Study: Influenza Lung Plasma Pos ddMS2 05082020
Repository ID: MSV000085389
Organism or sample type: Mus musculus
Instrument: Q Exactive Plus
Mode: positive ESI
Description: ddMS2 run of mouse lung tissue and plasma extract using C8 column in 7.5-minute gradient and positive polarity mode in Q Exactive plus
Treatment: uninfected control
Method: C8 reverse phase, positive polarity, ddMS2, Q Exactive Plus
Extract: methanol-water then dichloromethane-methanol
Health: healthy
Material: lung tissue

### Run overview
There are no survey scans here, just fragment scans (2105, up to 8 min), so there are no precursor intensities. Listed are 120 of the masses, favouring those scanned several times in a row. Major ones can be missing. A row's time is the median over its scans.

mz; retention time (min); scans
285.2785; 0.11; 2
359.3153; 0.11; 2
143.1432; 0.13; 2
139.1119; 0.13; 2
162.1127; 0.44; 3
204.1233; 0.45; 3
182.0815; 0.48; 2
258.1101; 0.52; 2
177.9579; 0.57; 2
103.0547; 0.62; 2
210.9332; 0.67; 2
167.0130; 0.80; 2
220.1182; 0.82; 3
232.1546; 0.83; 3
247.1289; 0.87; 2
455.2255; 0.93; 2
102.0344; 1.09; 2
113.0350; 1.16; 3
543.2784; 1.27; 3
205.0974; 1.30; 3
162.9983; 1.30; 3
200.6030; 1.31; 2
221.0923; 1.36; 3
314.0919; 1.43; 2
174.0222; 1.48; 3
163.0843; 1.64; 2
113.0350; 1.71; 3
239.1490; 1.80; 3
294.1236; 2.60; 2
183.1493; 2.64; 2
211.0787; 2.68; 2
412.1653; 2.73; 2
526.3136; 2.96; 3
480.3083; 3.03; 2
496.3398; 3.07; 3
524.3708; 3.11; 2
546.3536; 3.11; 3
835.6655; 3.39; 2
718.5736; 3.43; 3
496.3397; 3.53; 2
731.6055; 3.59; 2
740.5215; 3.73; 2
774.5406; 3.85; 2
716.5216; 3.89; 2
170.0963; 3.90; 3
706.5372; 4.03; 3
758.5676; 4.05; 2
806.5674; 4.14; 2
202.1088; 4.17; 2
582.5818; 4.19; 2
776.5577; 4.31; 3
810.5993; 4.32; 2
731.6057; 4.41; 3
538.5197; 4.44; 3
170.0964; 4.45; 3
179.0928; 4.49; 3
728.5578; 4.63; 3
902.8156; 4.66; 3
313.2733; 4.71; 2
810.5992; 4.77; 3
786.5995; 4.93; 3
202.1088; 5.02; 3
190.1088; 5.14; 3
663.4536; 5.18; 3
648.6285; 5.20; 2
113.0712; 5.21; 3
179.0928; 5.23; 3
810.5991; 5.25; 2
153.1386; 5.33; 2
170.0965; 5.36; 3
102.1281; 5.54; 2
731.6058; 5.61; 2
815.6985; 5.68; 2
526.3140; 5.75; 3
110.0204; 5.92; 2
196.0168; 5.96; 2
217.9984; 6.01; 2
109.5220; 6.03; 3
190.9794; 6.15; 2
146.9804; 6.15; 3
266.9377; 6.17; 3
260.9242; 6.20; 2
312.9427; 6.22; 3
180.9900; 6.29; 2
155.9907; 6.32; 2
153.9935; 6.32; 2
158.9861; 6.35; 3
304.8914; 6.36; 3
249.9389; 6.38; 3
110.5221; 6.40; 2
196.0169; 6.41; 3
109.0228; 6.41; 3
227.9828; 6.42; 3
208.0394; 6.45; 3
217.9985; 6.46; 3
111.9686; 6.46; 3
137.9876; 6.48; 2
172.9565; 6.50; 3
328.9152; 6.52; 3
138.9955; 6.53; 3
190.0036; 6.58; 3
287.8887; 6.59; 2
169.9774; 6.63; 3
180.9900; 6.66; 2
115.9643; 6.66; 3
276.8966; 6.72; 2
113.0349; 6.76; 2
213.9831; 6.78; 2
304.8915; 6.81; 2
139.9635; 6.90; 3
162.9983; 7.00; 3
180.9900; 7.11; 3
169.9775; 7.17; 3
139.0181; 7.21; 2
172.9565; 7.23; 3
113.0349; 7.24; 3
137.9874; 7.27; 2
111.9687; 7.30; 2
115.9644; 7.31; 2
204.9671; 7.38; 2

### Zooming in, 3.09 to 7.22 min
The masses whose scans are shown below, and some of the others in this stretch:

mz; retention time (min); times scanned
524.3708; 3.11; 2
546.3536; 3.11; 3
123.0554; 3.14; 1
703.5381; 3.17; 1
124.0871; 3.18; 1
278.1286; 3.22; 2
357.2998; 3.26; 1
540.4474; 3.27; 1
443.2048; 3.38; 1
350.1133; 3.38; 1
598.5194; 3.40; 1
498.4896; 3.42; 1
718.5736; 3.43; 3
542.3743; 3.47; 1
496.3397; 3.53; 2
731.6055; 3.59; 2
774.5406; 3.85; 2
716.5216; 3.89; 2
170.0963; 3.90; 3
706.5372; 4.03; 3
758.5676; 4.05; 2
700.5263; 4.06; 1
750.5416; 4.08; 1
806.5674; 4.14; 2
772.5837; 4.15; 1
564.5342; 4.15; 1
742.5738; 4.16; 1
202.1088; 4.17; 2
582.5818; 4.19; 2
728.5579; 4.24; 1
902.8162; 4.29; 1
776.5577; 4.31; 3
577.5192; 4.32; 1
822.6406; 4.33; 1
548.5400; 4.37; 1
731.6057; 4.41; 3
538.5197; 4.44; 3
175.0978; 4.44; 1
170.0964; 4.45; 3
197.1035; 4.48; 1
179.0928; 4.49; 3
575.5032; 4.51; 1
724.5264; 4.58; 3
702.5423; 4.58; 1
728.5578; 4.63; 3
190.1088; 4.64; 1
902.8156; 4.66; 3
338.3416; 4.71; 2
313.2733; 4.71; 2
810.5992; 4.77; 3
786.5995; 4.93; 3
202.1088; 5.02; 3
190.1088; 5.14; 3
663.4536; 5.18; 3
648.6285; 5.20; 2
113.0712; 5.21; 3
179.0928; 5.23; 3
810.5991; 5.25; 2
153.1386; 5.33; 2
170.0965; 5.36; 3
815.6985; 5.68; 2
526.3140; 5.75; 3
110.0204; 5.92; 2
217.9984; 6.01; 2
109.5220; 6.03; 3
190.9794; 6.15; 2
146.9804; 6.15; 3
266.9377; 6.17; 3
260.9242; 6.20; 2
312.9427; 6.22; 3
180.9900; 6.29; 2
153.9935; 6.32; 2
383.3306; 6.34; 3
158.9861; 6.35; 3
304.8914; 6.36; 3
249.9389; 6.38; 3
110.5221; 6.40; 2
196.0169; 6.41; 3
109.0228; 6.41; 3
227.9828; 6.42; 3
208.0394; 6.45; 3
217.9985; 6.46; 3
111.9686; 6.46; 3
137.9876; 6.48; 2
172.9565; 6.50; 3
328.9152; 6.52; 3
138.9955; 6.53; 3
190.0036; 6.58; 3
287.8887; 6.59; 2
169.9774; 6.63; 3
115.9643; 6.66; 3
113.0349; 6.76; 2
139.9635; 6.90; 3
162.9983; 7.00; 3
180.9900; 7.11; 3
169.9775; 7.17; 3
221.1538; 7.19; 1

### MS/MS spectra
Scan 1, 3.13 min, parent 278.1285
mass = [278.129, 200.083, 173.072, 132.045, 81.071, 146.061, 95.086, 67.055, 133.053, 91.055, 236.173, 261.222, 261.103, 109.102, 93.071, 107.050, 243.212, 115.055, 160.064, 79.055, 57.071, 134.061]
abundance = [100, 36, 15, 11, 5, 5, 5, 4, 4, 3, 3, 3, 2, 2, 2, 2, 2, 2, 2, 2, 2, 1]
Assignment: [M+H]+ of C17H15N3O, probably Coelenteramine, Nc1ncc(-c2ccc(O)cc2)nc1Cc1ccccc1. Class: Phenols.
Peak assignments: 278.129 C17H16N3O+ precursor; 261.103 C17H13N2O+; 200.083 C11H10N3O+; 173.072 C10H9N2O+; 146.061 C9H8NO+; 132.045 C8H6NO+; 115.055 C9H7+; 107.050 C7H7O+; 95.086 C7H11+; 93.071 C7H9+; 91.055 C7H7+ benzyl/tropylium; 81.071 C6H9+; 79.055 C6H7+; 67.055 C5H7+; 57.071 C4H9+
Chance of each structure for C17H15N3O [M+H]+: Coelenteramine, Nc1ncc(-c2ccc(O)cc2)nc1Cc1ccccc1, p=71%; none of these, p=29%

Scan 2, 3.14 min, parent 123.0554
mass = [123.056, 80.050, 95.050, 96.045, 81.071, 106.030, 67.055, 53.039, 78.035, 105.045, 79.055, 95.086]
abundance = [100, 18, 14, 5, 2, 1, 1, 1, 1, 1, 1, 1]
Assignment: Tentatively Nicotinamide, NC(=O)c1cccnc1 or a related isomer (C6H6N2O, [M+H]+).
Peak assignments: 123.056 C6H7N2O+ precursor; 106.030 C6H4NO+; 96.045 C5H6NO+; 80.050 C5H6N+; 67.055 C5H7+; 53.039 C4H5+
Chance of each structure for C6H6N2O [M+H]+: Nicotinamide, NC(=O)c1cccnc1, p=48%; none of these, p=52%

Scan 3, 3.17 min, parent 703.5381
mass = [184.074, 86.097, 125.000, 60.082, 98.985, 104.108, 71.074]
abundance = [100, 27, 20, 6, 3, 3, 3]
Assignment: A weak lead: SM 33:2;O3, C38H75N2O7P, [M+H]+.
Peak assignments: 184.074 C5H15NO4P+; 125.000 C2H6O4P+; 86.097 C5H12N+; 60.082 C3H10N+

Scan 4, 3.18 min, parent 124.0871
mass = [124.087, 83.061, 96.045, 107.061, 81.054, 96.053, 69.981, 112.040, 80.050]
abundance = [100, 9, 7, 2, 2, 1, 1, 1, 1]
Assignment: The ion is C6H10N3+.

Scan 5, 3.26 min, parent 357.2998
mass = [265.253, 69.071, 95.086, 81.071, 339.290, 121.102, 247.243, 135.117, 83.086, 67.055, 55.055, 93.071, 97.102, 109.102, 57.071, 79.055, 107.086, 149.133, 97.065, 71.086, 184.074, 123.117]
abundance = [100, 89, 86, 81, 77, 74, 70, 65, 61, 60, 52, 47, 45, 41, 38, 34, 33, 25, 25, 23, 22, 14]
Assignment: The ion is C21H41O4+.
Peak assignments: 339.290 C21H39O3+; 247.243 C18H31+; 149.133 C11H17+; 135.117 C10H15+; 123.117 C9H15+; 121.102 C9H13+; 109.102 C8H13+; 107.086 C8H11+; 97.102 C7H13+; 97.065 C6H9O+; 95.086 C7H11+; 93.071 C7H9+; 83.086 C6H11+; 81.071 C6H9+; 79.055 C6H7+; 71.086 C5H11+; 69.071 C5H9+; 67.055 C5H7+; 57.071 C4H9+; 55.055 C4H7+

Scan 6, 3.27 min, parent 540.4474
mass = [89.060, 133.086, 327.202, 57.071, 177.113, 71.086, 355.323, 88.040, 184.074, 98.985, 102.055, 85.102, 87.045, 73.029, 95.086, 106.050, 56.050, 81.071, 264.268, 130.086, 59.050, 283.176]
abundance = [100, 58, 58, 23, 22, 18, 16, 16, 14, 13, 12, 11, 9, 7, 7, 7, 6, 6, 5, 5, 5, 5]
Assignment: Tentatively CCCCCCCCCCCCCCOCCOCCOCCOCCOCCOCCOCCO or a related isomer (C28H58O8, [M+NH4]+).
Peak assignments: 327.202 C14H31O8+; 283.176 C12H27O7+; 95.086 C7H11+; 87.045 C4H7O2+; 85.102 C6H13+; 81.071 C6H9+; 73.029 C3H5O2+; 71.086 C5H11+; 59.050 C3H7O+; 57.071 C4H9+

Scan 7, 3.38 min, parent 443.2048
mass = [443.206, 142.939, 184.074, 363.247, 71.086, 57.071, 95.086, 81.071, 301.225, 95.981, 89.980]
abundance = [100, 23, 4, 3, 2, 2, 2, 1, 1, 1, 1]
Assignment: Low-mass fragments fit 95.086 C7H11+, 81.071 C6H9+, 71.086 C5H11+, 57.071 C4H9+.

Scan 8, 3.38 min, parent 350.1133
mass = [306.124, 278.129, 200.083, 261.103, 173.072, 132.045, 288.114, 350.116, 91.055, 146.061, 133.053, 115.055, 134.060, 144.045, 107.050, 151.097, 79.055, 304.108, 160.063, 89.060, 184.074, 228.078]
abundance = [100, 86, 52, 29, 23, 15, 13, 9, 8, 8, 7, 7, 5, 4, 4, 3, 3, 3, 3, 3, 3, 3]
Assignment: C19H16N3O4+; most likely C19H15N3O4 as [M+H]+. No structure assigned.
Peak assignments: 350.116 C19H16N3O4+ precursor; 306.124 C18H16N3O2+; 288.114 C18H14N3O+; 278.129 C17H16N3O+; 261.103 C17H13N2O+; 200.083 C11H10N3O+; 173.072 C10H9N2O+; 146.061 C9H8NO+; 144.045 C9H6NO+; 134.060 C8H8NO+; 132.045 C8H6NO+; 115.055 C9H7+; 91.055 C7H7+

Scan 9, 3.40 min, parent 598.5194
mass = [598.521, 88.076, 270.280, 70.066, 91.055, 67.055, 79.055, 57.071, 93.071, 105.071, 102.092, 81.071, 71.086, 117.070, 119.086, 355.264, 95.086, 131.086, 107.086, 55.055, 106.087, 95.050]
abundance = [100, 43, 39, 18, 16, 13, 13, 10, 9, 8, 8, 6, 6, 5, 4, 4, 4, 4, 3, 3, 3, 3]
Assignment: Formula candidates: C39H68NO3+, score 0.88. Under C39H68NO3+: fragments: 355.264 C24H35O2+, 270.280 C17H36NO+, 131.086 C10H11+, 119.086 C9H11+, 117.070 C9H9+, 107.086 C8H11+, 106.087 C4H12NO2+, 105.071 C8H9+, 102.092 C5H12NO+, 95.086 C7H11+, 95.050 C6H7O+, 93.071 C7H9+, 91.055 C7H7+, 88.076 C4H10NO+, 81.071 C6H9+, 79.055 C6H7+, 71.086 C5H11+, 70.066 C4H8N+, 67.055 C5H7+, 57.071 C4H9+, 55.055 C4H7+.

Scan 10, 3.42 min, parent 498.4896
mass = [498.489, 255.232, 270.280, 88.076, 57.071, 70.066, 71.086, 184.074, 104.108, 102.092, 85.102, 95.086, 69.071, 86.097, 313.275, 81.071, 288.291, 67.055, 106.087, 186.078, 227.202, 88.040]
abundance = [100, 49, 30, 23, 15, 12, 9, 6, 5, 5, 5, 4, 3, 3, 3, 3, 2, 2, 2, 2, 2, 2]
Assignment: Formula candidates: C31H64NO3+, score 0.54. Under C31H64NO3+: peaks explained: 313.275 C19H37O3+, 288.291 C17H38NO2+, 270.280 C17H36NO+, 255.232 C16H31O2+, 227.202 C14H27O2+, 106.087 C4H12NO2+, 104.108 C5H14NO+, 102.092 C5H12NO+, 95.086 C7H11+, 88.076 C4H10NO+, 86.097 C5H12N+, 85.102 C6H13+, 81.071 C6H9+, 71.086 C5H11+, 70.066 C4H8N+, 69.071 C5H9+, 67.055 C5H7+, 57.071 C4H9+.

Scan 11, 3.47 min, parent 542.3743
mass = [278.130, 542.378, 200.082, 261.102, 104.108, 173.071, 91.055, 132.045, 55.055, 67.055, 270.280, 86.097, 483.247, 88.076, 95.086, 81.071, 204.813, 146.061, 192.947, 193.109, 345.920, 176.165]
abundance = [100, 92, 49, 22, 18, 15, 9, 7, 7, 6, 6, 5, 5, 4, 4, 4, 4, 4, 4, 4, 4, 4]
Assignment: Low-mass fragments fit 104.108 C5H14NO+, 91.055 C7H7+, 86.097 C5H12N+, 67.055 C5H7+, 55.055 C4H7+. Possible markers: 104.108 (choline).

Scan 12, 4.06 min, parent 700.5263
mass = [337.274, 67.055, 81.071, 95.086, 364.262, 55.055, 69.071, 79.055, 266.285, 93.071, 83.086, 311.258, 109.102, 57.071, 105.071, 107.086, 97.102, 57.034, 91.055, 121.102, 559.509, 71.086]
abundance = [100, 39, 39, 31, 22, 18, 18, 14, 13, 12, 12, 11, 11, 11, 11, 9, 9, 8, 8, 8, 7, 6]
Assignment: C39H75NO7P+; most likely C39H74NO7P as [M+H]+. No structure assigned.
Peak assignments: 364.262 C18H39NO4P+; 337.274 C21H37O3+; 266.285 C18H36N+; 121.102 C9H13+; 109.102 C8H13+; 107.086 C8H11+; 105.071 C8H9+; 97.102 C7H13+; 95.086 C7H11+; 93.071 C7H9+; 91.055 C7H7+; 83.086 C6H11+; 81.071 C6H9+; 79.055 C6H7+; 71.086 C5H11+; 69.071 C5H9+; 67.055 C5H7+; 57.071 C4H9+; 57.034 C3H5O+; 55.055 C4H7+

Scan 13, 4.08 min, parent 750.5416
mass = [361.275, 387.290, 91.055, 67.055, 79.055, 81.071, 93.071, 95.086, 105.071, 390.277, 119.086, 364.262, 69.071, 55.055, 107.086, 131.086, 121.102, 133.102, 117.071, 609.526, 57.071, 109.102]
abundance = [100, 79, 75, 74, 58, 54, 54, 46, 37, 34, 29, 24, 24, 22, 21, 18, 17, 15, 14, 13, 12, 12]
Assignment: The ion is C43H77NO7P+. Class: Glycerophospholipids.
Peak assignments: 390.277 C20H41NO4P+; 364.262 C18H39NO4P+; 361.275 C23H37O3+; 133.102 C10H13+; 131.086 C10H11+; 121.102 C9H13+; 119.086 C9H11+; 117.071 C9H9+; 109.102 C8H13+; 107.086 C8H11+; 105.071 C8H9+; 95.086 C7H11+; 93.071 C7H9+; 91.055 C7H7+; 81.071 C6H9+; 79.055 C6H7+; 69.071 C5H9+; 67.055 C5H7+; 57.071 C4H9+; 55.055 C4H7+

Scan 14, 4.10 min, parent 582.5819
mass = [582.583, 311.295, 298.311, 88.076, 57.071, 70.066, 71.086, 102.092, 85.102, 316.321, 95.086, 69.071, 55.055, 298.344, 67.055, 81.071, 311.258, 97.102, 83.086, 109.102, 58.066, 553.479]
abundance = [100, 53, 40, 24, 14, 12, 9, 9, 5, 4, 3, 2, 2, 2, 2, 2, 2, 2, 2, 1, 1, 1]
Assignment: The ion is C37H76NO3+.
Peak assignments: 582.583 C37H76NO3+ precursor; 311.295 C20H39O2+; 95.086 C7H11+; 85.102 C6H13+; 71.086 C5H11+; 69.071 C5H9+; 57.071 C4H9+; 55.055 C4H7+

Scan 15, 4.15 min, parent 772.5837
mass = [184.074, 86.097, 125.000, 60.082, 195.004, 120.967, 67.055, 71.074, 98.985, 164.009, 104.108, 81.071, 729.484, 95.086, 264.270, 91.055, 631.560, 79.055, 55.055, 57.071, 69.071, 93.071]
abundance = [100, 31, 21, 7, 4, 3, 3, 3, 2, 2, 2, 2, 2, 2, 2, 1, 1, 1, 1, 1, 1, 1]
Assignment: The ion is C43H83NO8P+.
Peak assignments: 184.074 C5H15NO4P+; 125.000 C2H6O4P+; 86.097 C5H12N+; 60.082 C3H10N+

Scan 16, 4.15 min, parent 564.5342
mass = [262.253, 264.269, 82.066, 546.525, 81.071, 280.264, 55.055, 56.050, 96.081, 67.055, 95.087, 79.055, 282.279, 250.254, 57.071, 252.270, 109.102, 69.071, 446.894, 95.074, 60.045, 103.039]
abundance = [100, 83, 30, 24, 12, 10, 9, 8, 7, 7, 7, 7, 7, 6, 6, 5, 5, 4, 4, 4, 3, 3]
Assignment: ceramide; Cer 36:2;O2; C36H69NO3; [M+H]+. Sum composition; the individual chains are not resolved.
Peak assignments: 546.525 C36H68NO2+; 264.269 C18H34N+; 262.253 C18H32N+; 252.270 C17H34N+; 250.254 C17H32N+; 109.102 C8H13+; 96.081 C6H10N+; 95.087 C7H11+; 82.066 C5H8N+; 81.071 C6H9+; 79.055 C6H7+; 69.071 C5H9+; 67.055 C5H7+; 57.071 C4H9+; 56.050 C3H6N+; 55.055 C4H7+

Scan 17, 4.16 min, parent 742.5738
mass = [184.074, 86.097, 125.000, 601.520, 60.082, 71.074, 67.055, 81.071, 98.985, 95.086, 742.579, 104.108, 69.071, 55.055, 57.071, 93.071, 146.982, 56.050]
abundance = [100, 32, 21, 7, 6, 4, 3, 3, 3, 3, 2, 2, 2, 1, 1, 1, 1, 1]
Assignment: Lipid: PC O-34:3 (C42H80NO7P, [M+H]+). Only the total of carbons and double bonds is known.
Peak assignments: 742.579 C42H81NO7P+ precursor; 184.074 C5H15NO4P+; 125.000 C2H6O4P+; 86.097 C5H12N+; 60.082 C3H10N+

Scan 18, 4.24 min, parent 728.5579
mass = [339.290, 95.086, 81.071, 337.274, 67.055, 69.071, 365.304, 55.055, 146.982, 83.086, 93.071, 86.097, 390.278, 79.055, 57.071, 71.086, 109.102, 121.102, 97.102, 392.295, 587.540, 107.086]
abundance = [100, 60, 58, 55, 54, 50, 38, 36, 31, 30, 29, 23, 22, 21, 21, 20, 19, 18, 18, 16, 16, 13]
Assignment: The ion is C41H79NO7P+. Class: Glycerophospholipids.
Peak assignments: 392.295 C20H43NO4P+; 390.278 C20H41NO4P+; 339.290 C21H39O3+; 337.274 C21H37O3+; 121.102 C9H13+; 109.102 C8H13+; 107.086 C8H11+; 97.102 C7H13+; 95.086 C7H11+; 93.071 C7H9+; 86.097 C5H12N+; 83.086 C6H11+; 81.071 C6H9+; 79.055 C6H7+; 71.086 C5H11+; 69.071 C5H9+; 67.055 C5H7+; 57.071 C4H9+; 55.055 C4H7+

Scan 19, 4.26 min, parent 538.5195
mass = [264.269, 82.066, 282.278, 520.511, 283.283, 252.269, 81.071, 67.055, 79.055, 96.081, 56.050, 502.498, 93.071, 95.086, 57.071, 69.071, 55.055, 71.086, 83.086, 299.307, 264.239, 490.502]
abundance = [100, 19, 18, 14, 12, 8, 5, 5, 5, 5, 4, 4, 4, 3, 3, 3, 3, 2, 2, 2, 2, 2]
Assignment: Level 3: C34H67NO3 | [M+H]+ | Cer 18:1;O2/16:0 or isomer. Double-bond positions are not determined.
Peak assignments: 264.269 C18H34N+; 252.269 C17H34N+; 95.086 C7H11+; 93.071 C7H9+; 82.066 C5H8N+; 81.071 C6H9+; 67.055 C5H7+; 57.071 C4H9+; 56.050 C3H6N+

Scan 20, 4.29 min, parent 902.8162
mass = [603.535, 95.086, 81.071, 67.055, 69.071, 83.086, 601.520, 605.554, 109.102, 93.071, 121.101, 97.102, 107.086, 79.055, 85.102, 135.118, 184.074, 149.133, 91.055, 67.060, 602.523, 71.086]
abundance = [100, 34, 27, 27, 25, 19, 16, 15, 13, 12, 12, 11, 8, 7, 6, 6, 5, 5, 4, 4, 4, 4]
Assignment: Level 3: TG 54:3 | C57H104O6 | [M+NH4]+. Only the total of carbons and double bonds is known.
Peak assignments: 605.554 C39H73O4+; 601.520 C39H69O4+; 149.133 C11H17+; 135.118 C10H15+; 121.101 C9H13+; 109.102 C8H13+; 107.086 C8H11+; 97.102 C7H13+; 95.086 C7H11+; 93.071 C7H9+; 91.055 C7H7+; 85.102 C6H13+; 83.086 C6H11+; 81.071 C6H9+; 79.055 C6H7+; 69.071 C5H9+; 67.055 C5H7+

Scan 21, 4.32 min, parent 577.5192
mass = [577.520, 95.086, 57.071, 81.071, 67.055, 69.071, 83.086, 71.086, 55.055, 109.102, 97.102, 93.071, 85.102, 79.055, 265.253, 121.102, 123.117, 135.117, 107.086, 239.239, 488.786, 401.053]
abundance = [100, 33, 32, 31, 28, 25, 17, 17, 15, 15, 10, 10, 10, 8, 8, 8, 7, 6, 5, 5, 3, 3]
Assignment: The ion is C37H69O4+.
Peak assignments: 577.520 C37H69O4+ precursor; 265.253 C18H33O+; 239.239 C16H31O+; 135.117 C10H15+; 123.117 C9H15+; 121.102 C9H13+; 109.102 C8H13+; 107.086 C8H11+; 97.102 C7H13+; 95.086 C7H11+; 93.071 C7H9+; 85.102 C6H13+; 83.086 C6H11+; 81.071 C6H9+; 79.055 C6H7+; 71.086 C5H11+; 69.071 C5H9+; 67.055 C5H7+; 57.071 C4H9+; 55.055 C4H7+

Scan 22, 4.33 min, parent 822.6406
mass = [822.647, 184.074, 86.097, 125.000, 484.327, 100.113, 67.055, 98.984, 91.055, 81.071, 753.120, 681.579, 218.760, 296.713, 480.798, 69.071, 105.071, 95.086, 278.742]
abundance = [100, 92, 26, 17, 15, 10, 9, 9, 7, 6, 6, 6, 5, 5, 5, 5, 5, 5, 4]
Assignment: ether phosphatidylcholine; PC O-40:5; C48H88NO7P; [M+H]+. Only the total of carbons and double bonds is known.
Peak assignments: 822.647 C48H89NO7P+ precursor; 184.074 C5H15NO4P+; 125.000 C2H6O4P+; 105.071 C8H9+; 100.113 C6H14N+; 98.984 H4O4P+; 95.086 C7H11+; 91.055 C7H7+; 86.097 C5H12N+; 81.071 C6H9+; 69.071 C5H9+; 67.055 C5H7+

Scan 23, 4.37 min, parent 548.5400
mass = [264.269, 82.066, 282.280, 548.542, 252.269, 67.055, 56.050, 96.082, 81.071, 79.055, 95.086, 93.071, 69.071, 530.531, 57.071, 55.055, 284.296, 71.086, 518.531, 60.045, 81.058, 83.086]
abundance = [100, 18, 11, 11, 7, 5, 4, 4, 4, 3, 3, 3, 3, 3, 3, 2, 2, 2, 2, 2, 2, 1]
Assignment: Fragments are those of a ceramide. Mass fits Cer 18:1;O2/18:0, C36H71NO3, as [M+H-H2O]+.
Peak assignments: 548.542 C36H70NO2+ precursor; 282.280 C18H36NO+; 264.269 C18H34N+; 252.269 C17H34N+; 82.066 C5H8N+; 67.055 C5H7+; 56.050 C3H6N+

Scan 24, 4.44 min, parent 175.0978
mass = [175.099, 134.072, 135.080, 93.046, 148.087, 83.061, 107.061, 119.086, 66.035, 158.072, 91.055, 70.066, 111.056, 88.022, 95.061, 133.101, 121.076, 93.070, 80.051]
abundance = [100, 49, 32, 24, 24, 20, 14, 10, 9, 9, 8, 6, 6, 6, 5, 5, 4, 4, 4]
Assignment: The ion is C9H11N4+.
Peak assignments: 175.099 C9H11N4+ precursor; 158.072 C9H8N3+; 148.087 C8H10N3+; 135.080 C7H9N3+•; 134.072 C7H8N3+; 121.076 C7H9N2+; 107.061 C6H7N2+; 95.061 C5H7N2+; 93.070 C7H9+; 93.046 C5H5N2+; 91.055 C7H7+; 83.061 C4H7N2+; 80.051 C5H6N+; 70.066 C4H8N+; 66.035 C4H4N+

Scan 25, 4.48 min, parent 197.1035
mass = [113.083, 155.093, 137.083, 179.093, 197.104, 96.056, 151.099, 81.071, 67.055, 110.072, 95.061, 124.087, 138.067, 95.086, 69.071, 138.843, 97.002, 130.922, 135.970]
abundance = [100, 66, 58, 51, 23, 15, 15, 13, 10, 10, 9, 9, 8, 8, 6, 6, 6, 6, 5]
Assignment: C8H13N4O2+; most likely C8H12N4O2 as [M+H]+. No structure assigned.
Peak assignments: 197.104 C8H13N4O2+ precursor; 179.093 C8H11N4O+; 155.093 C6H11N4O+; 151.099 C7H11N4+; 138.067 C6H8N3O+; 137.083 C6H9N4+; 124.087 C6H10N3+; 113.083 C4H9N4+; 110.072 C5H8N3+; 96.056 C4H6N3+; 95.061 C5H7N2+; 81.071 C6H9+; 69.071 C5H9+; 67.055 C5H7+

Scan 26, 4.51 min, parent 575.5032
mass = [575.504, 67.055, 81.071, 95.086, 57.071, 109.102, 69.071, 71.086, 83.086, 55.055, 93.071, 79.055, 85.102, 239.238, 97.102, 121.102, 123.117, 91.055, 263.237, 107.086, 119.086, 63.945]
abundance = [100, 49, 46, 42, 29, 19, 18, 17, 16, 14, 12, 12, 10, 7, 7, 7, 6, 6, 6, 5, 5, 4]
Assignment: The ion is C37H67O4+.
Peak assignments: 575.504 C37H67O4+ precursor; 239.238 C16H31O+; 123.117 C9H15+; 121.102 C9H13+; 119.086 C9H11+; 109.102 C8H13+; 107.086 C8H11+; 97.102 C7H13+; 95.086 C7H11+; 93.071 C7H9+; 91.055 C7H7+; 85.102 C6H13+; 83.086 C6H11+; 81.071 C6H9+; 79.055 C6H7+; 71.086 C5H11+; 69.071 C5H9+; 67.055 C5H7+; 57.071 C4H9+; 55.055 C4H7+

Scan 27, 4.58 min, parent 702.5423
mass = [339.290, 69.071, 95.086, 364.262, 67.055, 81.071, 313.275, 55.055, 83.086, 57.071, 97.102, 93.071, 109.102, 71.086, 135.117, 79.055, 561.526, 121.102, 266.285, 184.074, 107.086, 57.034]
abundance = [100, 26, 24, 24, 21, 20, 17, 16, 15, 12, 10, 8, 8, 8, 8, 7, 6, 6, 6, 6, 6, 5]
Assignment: The ion is C39H77NO7P+.
Peak assignments: 561.526 C37H69O3+; 364.262 C18H39NO4P+; 339.290 C21H39O3+; 313.275 C19H37O3+; 266.285 C18H36N+; 184.074 C5H15NO4P+; 135.117 C10H15+; 121.102 C9H13+; 109.102 C8H13+; 107.086 C8H11+; 97.102 C7H13+; 95.086 C7H11+; 93.071 C7H9+; 83.086 C6H11+; 81.071 C6H9+; 79.055 C6H7+; 71.086 C5H11+; 69.071 C5H9+; 67.055 C5H7+; 57.071 C4H9+; 57.034 C3H5O+; 55.055 C4H7+

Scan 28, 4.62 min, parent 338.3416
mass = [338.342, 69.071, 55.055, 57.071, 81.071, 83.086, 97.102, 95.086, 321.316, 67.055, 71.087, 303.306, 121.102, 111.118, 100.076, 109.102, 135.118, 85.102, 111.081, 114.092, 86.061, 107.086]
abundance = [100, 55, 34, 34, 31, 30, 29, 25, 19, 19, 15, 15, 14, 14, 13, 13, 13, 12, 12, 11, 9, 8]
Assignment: Lipid FA 22:1 amide (C22H43NO, [M+H]+); chains and positions are not fixed.
Peak assignments: 338.342 C22H44NO+ precursor; 321.316 C22H41O+; 303.306 C22H39+; 135.118 C10H15+; 121.102 C9H13+; 114.092 C6H12NO+; 111.118 C8H15+; 111.081 C7H11O+; 109.102 C8H13+; 107.086 C8H11+; 100.076 C5H10NO+; 97.102 C7H13+; 95.086 C7H11+; 86.061 C4H8NO+; 85.102 C6H13+; 83.086 C6H11+; 81.071 C6H9+; 71.087 C5H11+; 69.071 C5H9+; 67.055 C5H7+; 57.071 C4H9+; 55.055 C4H7+

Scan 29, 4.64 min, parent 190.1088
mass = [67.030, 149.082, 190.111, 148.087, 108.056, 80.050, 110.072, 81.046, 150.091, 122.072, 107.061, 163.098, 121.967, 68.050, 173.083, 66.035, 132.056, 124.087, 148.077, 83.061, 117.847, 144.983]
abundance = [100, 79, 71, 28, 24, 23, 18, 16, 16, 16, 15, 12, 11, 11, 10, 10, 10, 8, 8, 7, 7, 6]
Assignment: The ion is C9H12N5+.
Peak assignments: 190.111 C9H12N5+ precursor; 173.083 C9H9N4+; 163.098 C8H11N4+; 150.091 C7H10N4+•; 149.082 C7H9N4+; 148.087 C8H10N3+; 132.056 C7H6N3+; 124.087 C6H10N3+; 122.072 C6H8N3+; 110.072 C5H8N3+; 108.056 C5H6N3+; 107.061 C6H7N2+; 83.061 C4H7N2+; 81.046 C4H5N2+; 80.050 C5H6N+; 68.050 C4H6N+; 67.030 C3H3N2+; 66.035 C4H4N+

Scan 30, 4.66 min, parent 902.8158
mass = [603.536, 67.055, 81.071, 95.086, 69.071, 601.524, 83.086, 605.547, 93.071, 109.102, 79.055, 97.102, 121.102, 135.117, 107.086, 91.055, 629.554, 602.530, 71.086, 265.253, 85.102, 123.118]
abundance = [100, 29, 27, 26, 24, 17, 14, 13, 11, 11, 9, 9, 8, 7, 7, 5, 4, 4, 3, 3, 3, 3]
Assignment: [M+NH4]+ of TG 54:3, C57H104O6 (rule-based lipid annotation). Only the total of carbons and double bonds is known.
Peak assignments: 603.536 C39H71O4+; 601.524 C39H69O4+; 135.117 C10H15+; 121.102 C9H13+; 109.102 C8H13+; 107.086 C8H11+; 97.102 C7H13+; 95.086 C7H11+; 93.071 C7H9+; 91.055 C7H7+; 83.086 C6H11+; 81.071 C6H9+; 79.055 C6H7+; 69.071 C5H9+; 67.055 C5H7+

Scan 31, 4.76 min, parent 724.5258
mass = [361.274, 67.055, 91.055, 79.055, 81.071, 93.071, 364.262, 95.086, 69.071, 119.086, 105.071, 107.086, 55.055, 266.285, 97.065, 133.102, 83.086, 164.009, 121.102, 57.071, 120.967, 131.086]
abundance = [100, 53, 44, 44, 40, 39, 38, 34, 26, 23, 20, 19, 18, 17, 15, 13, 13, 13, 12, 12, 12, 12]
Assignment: The ion is C41H75NO7P+.
Peak assignments: 364.262 C18H39NO4P+; 361.274 C23H37O3+; 266.285 C18H36N+; 133.102 C10H13+; 131.086 C10H11+; 121.102 C9H13+; 119.086 C9H11+; 107.086 C8H11+; 105.071 C8H9+; 97.065 C6H9O+; 95.086 C7H11+; 93.071 C7H9+; 91.055 C7H7+; 83.086 C6H11+; 81.071 C6H9+; 79.055 C6H7+; 69.071 C5H9+; 67.055 C5H7+; 57.071 C4H9+; 55.055 C4H7+

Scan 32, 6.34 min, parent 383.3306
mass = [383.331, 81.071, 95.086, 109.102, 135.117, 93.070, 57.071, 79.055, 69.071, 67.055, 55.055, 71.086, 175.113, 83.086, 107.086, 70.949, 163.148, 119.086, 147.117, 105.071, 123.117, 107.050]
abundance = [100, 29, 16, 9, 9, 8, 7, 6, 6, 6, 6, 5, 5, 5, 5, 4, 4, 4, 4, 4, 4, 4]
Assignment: The ion is C27H43O+. Class: Steroids and steroid derivatives.
Peak assignments: 383.331 C27H43O+ precursor; 175.113 C12H15O+; 147.117 C11H15+; 135.117 C10H15+; 123.117 C9H15+; 119.086 C9H11+; 109.102 C8H13+; 107.086 C8H11+; 107.050 C7H7O+; 105.071 C8H9+; 95.086 C7H11+; 93.070 C7H9+; 83.086 C6H11+; 81.071 C6H9+; 79.055 C6H7+; 71.086 C5H11+; 69.071 C5H9+; 67.055 C5H7+; 57.071 C4H9+; 55.055 C4H7+

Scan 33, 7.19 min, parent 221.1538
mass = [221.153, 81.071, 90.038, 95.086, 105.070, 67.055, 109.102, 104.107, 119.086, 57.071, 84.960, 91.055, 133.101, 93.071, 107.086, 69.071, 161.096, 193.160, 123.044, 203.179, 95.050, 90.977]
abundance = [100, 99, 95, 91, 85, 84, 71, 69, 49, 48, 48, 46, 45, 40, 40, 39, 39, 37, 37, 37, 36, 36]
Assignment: The ion is C14H21O2+.
Peak assignments: 221.153 C14H21O2+ precursor; 193.160 C13H21O+; 161.096 C11H13O+; 123.044 C7H7O2+; 119.086 C9H11+; 109.102 C8H13+; 107.086 C8H11+; 105.070 C8H9+; 95.086 C7H11+; 95.050 C6H7O+; 93.071 C7H9+; 91.055 C7H7+; 81.071 C6H9+; 69.071 C5H9+; 67.055 C5H7+; 57.071 C4H9+

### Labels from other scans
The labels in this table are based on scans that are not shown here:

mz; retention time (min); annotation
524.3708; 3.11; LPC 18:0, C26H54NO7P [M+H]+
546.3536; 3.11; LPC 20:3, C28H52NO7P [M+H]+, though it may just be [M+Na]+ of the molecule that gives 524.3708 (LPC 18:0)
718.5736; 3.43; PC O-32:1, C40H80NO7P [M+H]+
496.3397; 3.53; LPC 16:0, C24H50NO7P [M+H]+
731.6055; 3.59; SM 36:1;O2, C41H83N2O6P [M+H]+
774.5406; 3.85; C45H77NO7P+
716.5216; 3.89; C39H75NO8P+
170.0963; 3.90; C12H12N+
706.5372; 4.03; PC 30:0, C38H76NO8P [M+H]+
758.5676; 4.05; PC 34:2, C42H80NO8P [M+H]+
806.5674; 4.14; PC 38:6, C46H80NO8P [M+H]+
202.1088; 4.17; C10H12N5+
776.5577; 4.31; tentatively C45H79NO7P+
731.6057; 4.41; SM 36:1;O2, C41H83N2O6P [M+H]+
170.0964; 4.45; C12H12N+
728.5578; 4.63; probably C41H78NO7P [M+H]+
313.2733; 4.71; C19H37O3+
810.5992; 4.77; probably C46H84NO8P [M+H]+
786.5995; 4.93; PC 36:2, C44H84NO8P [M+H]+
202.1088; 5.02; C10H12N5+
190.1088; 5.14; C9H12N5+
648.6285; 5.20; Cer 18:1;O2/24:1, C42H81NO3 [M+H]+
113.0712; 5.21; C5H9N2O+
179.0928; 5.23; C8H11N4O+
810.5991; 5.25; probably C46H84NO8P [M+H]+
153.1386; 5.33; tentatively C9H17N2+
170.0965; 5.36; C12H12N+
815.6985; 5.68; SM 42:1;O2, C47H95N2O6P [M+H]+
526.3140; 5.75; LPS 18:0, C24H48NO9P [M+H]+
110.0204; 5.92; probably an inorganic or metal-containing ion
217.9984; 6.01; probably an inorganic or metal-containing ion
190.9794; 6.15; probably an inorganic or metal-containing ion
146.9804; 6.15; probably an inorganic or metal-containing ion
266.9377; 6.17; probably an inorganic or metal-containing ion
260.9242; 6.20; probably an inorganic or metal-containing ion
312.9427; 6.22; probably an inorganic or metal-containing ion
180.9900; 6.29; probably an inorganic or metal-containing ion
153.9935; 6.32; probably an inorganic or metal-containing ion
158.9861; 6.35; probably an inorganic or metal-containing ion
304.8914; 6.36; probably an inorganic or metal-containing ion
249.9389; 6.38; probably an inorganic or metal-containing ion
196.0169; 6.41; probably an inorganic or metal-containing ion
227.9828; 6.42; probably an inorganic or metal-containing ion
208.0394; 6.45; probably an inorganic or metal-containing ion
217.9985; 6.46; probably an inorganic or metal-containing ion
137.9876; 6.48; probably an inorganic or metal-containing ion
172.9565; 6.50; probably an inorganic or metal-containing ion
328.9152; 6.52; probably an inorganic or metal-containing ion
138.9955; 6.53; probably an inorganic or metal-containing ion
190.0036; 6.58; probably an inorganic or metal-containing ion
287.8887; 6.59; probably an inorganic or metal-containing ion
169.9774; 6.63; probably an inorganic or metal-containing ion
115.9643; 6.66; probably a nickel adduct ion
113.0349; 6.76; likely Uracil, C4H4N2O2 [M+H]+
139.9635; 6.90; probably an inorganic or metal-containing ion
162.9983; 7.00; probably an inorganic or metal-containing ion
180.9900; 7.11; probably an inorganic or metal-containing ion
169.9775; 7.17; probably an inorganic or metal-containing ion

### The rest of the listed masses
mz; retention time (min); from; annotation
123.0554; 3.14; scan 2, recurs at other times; tentatively Nicotinamide or an isomer, C6H6N2O [M+H]+ (perhaps background, or a peak's tail)
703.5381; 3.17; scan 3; tentatively SM 33:2;O3, C38H75N2O7P [M+H]+
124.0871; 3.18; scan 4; probably C6H10N3+
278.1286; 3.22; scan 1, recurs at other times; likely Coelenteramine, C17H15N3O [M+H]+ (perhaps background, or a peak's tail)
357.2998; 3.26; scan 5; C21H41O4+
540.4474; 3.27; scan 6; tentatively CCCCCCCCCCCCCCOCCOCCOCCOCCOCCOCCOCCO or an isomer, C28H58O8 [M+NH4]+, usually a lab contaminant
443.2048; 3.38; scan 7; unlabelled
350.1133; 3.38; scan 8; probably C19H15N3O4 [M+H]+
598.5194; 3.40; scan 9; unlabelled
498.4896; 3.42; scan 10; unlabelled
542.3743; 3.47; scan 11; unlabelled
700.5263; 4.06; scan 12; probably C39H74NO7P [M+H]+
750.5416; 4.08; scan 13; C43H77NO7P+
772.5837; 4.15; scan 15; C43H83NO8P+
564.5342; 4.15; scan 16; Cer 36:2;O2, C36H69NO3 [M+H]+
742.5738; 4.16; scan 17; PC O-34:3, C42H80NO7P [M+H]+
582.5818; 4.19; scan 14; C37H76NO3+
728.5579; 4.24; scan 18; C41H79NO7P+
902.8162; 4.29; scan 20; TG 54:3, C57H104O6 [M+NH4]+
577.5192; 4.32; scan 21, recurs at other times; C37H69O4+ (perhaps background, or a peak's tail)
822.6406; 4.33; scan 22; PC O-40:5, C48H88NO7P [M+H]+
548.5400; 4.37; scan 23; Cer 18:1;O2/18:0, C36H71NO3 [M+H-H2O]+
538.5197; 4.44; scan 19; tentatively Cer 18:1;O2/16:0 or an isomer, C34H67NO3 [M+H]+
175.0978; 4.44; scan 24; C9H11N4+
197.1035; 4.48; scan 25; probably C8H12N4O2 [M+H]+
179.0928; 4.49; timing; probably [M+H-H2O]+ of the molecule that gives 197.1035 (C8H12N4O2)
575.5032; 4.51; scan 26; C37H67O4+
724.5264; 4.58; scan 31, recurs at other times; C41H75NO7P+ (perhaps background, or a peak's tail)
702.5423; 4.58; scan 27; C39H77NO7P+
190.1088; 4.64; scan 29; C9H12N5+
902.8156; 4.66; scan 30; TG 54:3, C57H104O6 [M+NH4]+
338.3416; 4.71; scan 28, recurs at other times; FA 22:1 amide, C22H43NO [M+H]+, usually a lab contaminant (perhaps background, or a peak's tail)
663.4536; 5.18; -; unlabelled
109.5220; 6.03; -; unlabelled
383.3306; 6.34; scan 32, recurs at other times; C27H43O+ (perhaps background, or a peak's tail)
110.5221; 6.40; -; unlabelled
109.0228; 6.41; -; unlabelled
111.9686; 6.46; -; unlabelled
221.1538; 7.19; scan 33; C14H21O2+

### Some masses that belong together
- At 4.48 min, 2 masses probably come from one molecule, C8H12N4O2: 197.1035 [M+H]+ and 179.0928 [M+H-H2O]+.